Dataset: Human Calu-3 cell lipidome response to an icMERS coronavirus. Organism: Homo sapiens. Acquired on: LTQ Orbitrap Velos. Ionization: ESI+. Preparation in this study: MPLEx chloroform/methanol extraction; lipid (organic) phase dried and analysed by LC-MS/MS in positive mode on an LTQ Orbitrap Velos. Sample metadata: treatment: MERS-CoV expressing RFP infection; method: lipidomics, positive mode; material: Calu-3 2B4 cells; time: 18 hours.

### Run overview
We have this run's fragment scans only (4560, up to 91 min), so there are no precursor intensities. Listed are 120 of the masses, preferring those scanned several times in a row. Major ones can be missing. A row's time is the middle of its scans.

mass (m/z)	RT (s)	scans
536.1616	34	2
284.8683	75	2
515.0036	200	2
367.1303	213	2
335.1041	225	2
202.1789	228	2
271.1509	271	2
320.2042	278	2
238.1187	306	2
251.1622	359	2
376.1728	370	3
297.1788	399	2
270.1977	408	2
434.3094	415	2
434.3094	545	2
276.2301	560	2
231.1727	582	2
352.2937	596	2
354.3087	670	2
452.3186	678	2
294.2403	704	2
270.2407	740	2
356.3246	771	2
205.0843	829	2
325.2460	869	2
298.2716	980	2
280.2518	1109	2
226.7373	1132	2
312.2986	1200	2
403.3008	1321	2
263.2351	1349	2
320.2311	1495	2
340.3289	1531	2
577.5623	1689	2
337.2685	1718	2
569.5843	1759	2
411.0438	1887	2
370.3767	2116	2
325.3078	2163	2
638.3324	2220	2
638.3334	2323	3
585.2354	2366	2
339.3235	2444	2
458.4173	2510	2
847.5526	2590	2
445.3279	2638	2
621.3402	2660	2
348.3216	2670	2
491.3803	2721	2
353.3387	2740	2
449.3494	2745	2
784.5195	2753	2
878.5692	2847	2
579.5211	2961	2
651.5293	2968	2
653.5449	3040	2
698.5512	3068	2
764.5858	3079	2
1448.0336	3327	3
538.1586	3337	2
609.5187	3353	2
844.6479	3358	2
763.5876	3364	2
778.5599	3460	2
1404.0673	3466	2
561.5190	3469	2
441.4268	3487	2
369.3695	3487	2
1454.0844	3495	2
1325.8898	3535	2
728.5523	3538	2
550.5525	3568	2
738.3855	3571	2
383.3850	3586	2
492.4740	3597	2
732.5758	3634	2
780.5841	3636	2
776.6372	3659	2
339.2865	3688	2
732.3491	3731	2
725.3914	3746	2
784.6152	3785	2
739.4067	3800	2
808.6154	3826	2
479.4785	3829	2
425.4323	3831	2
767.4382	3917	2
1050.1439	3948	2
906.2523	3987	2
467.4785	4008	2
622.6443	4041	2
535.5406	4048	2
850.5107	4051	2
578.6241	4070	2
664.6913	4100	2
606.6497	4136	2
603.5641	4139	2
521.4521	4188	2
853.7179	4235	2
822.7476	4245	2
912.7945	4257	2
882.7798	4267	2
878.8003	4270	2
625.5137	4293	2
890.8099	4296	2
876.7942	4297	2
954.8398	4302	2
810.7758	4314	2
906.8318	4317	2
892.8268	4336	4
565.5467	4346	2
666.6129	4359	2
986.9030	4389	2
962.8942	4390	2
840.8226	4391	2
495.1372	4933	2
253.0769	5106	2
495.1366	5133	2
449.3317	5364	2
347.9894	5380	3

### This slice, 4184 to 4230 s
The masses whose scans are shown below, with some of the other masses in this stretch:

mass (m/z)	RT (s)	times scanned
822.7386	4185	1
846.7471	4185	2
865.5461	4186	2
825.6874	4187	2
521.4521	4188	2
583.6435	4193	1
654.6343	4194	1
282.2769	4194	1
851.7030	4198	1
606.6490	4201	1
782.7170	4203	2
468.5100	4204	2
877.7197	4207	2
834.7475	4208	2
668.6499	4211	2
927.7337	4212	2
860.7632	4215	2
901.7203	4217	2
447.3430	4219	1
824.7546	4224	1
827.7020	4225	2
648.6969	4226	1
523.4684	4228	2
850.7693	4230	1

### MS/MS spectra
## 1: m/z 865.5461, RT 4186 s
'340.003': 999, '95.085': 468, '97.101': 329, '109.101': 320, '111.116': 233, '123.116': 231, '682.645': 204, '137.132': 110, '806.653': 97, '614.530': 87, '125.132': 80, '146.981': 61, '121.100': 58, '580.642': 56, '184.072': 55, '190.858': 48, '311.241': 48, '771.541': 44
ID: Low-mass fragments fit 123.116 C9H15+, 111.116 C8H15+, 109.101 C8H13+, 97.101 C7H13+, 95.085 C7H11+. Formula: undetermined. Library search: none.

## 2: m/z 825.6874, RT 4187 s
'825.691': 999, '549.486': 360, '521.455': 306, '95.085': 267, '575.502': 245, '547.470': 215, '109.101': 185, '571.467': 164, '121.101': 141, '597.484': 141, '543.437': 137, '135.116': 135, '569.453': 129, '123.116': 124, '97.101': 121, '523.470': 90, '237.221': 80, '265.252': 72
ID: Assigned product ions: 549.486 C35H65O4+, 521.455 C33H61O4+. Ion C51H94NaO6+, likely [M+Na]+ of C51H94O6; structure open. (p = 0.89) Likely class: Glycerolipids.

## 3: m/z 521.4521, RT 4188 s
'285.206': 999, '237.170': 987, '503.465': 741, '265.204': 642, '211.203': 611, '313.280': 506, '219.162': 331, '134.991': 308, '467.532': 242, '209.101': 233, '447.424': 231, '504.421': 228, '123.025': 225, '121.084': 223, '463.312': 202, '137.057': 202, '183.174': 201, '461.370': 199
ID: Composition C33H61O4+; not identified further. This scan alone may not settle the call.

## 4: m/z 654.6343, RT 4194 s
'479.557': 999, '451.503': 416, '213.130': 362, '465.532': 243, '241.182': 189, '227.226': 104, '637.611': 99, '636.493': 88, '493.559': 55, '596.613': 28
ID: Tentative composition C41H84NO4+.

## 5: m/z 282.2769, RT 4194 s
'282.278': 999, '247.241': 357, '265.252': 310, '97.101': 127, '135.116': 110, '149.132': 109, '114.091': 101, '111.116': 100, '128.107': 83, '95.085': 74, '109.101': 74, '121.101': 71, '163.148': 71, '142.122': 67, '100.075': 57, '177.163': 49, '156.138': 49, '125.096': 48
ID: Neutral losses: NH3 to 265.252, H2O + NH3 to 247.241. Tentatively the lipid FA 18:1 amide (C18H35NO, [M+H]+). (p = 0.61)

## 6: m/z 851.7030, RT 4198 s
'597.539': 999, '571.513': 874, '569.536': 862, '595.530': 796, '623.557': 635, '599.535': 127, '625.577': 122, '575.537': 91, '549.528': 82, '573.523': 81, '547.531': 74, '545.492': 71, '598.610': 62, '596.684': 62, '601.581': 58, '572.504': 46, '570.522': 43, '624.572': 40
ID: Tentative composition C53H96NaO6+. This scan alone may not settle the call.

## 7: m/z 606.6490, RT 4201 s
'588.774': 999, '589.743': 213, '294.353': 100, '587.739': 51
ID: Reads as inorganic or metal-containing ion. This scan alone may not settle the call. (p = 0.78)

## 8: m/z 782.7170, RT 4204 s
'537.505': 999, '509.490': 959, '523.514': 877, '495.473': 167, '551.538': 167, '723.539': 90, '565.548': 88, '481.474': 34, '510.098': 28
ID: Composition C48H96NO6+; not identified further. This scan alone may not settle the call.

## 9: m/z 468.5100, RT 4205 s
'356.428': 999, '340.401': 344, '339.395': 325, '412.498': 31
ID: Composition C31H66NO+; not identified further. This scan alone may not settle the call.

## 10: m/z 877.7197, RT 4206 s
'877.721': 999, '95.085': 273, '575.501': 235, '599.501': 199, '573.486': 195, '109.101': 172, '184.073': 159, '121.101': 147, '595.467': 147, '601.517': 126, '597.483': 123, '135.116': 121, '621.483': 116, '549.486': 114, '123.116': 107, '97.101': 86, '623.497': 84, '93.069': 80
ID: Low-mass fragments fit 135.116 C10H15+, 123.116 C9H15+, 121.101 C9H13+, 109.101 C8H13+, 95.085 C7H11+. Formula: undetermined. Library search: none.

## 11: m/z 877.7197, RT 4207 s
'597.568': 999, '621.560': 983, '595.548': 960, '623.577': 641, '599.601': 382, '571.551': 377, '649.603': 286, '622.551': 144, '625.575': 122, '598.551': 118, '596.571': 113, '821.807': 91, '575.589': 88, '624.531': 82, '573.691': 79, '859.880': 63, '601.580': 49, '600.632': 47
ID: Composition C55H98NaO6+; not identified further. This scan alone may not settle the call.

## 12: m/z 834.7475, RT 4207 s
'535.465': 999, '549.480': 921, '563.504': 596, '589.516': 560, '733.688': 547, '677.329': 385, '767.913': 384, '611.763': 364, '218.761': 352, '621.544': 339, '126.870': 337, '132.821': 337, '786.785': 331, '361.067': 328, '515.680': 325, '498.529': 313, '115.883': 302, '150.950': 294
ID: Composition C52H100NO6+; not identified further.

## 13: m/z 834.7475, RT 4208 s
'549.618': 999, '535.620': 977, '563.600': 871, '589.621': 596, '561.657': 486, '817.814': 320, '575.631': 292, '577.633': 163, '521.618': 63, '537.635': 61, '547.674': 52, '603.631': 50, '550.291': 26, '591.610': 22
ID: Tentative composition C52H100NO6+. This scan alone may not settle the call.

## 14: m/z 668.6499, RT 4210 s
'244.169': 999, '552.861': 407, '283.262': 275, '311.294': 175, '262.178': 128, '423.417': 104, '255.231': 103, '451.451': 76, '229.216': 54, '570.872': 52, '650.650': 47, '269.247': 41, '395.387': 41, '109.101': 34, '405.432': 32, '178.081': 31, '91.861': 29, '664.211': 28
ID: Fragments: 423.417 C28H55O2+, 311.294 C20H39O2+, 283.262 C18H35O2+. Composition C42H86NO4+; not identified further.

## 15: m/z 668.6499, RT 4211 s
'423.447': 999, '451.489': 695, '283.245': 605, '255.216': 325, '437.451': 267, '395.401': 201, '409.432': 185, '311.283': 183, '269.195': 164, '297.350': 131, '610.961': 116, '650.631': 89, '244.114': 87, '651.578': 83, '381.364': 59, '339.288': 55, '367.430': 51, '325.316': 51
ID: Tentative composition C42H86NO4+.

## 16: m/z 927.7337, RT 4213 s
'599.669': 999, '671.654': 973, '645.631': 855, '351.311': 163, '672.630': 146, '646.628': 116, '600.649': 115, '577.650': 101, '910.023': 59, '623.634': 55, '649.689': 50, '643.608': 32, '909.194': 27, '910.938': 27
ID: Composition C59H100NaO6+; not identified further. This scan alone may not settle the call. (p = 0.96)

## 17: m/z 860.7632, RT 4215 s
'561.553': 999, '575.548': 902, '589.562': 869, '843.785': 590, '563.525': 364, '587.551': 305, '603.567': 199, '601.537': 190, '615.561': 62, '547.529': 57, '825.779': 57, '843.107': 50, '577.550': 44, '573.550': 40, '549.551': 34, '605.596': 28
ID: Fragments: 603.567 C40H75O3+, 601.537 C36H73O6+. Tentative composition C54H102NO6+.

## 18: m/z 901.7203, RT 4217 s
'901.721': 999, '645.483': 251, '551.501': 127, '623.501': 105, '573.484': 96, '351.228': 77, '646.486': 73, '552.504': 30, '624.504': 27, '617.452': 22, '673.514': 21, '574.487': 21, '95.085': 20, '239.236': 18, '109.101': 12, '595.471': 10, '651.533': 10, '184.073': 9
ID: Tentative composition C57H98NaO6+.

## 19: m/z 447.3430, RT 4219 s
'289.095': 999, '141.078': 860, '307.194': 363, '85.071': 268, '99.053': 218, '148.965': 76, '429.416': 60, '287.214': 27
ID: Tentative composition C28H47O4+. This scan alone may not settle the call. Much of the strong signal is not assigned to this ion.

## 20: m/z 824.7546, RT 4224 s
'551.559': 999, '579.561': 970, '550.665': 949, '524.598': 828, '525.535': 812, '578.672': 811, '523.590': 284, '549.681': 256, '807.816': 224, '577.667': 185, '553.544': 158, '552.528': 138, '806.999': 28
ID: Tentative composition C51H100NO6+. What was isolated is the M+2 isotope of that ion.

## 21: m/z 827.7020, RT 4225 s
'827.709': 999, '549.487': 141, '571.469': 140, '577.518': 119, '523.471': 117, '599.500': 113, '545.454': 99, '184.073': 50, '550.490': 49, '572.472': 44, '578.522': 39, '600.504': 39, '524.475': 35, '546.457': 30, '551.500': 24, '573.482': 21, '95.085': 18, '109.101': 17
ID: Low-mass fragments fit 109.101 C8H13+, 95.085 C7H11+. Formula: undetermined. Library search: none.

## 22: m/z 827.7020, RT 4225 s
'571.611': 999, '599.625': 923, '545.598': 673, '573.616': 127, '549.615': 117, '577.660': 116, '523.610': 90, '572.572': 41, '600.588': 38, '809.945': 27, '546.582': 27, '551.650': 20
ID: Ion C51H96NaO6+, likely [M+Na]+ of C51H96O6; structure open. (p = 0.92) Likely class: Glycerolipids. This scan alone may not settle the call.

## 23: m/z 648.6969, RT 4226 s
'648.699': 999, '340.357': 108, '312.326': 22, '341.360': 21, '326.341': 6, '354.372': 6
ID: Assigned ions: 340.357 C22H46NO+, 312.326 C20H42NO+. [M+H]+ of C44H89NO; a weak lead is N-docosyldocosanamide, CCCCCCCCCCCCCCCCCCCCCCNC(=O)CCCCCCCCCCCCCCCCCCCCC or something close to it. (p = 0.51)

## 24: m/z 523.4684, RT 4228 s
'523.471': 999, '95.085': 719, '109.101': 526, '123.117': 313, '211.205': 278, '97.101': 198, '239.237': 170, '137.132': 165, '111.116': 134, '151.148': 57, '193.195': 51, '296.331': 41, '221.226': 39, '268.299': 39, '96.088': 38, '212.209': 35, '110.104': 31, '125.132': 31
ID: Tentative composition C33H63O4+.

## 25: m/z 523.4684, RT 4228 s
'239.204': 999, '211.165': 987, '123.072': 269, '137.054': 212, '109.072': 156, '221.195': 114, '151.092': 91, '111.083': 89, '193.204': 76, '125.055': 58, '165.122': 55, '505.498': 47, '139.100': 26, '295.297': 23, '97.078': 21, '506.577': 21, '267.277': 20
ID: Composition C33H63O4+; not identified further. This scan alone may not settle the call.

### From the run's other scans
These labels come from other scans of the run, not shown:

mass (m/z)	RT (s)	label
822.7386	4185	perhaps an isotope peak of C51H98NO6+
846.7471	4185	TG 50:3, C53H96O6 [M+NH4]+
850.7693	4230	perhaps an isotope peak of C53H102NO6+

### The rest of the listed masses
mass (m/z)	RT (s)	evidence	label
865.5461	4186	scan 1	unknown
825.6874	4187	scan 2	probably C51H94O6 [M+Na]+
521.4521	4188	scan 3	probably C33H61O4+
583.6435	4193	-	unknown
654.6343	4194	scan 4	tentatively C41H84NO4+
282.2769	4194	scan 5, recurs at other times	tentatively FA 18:1 amide, C18H35NO [M+H]+, usually a lab contaminant (perhaps background, or a peak's tail)
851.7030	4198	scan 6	tentatively C53H96NaO6+
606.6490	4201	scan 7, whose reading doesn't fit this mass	unknown
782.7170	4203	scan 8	probably C48H96NO6+
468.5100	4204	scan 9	probably C31H66NO+
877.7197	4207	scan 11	probably C55H98NaO6+
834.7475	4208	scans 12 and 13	probably C52H100NO6+
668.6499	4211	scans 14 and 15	probably C42H86NO4+
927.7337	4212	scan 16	probably C59H100NaO6+
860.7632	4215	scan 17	tentatively C54H102NO6+
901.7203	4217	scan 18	tentatively C57H98NaO6+
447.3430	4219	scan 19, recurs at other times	tentatively C28H47O4+ (the spectrum may be mixed) (perhaps background, or a peak's tail)
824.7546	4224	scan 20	perhaps an isotope peak of C51H100NO6+
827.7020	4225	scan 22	probably C51H96O6 [M+Na]+
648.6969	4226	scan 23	tentatively N-docosyldocosanamide or an isomer, C44H89NO [M+H]+
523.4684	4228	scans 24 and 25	tentatively C33H63O4+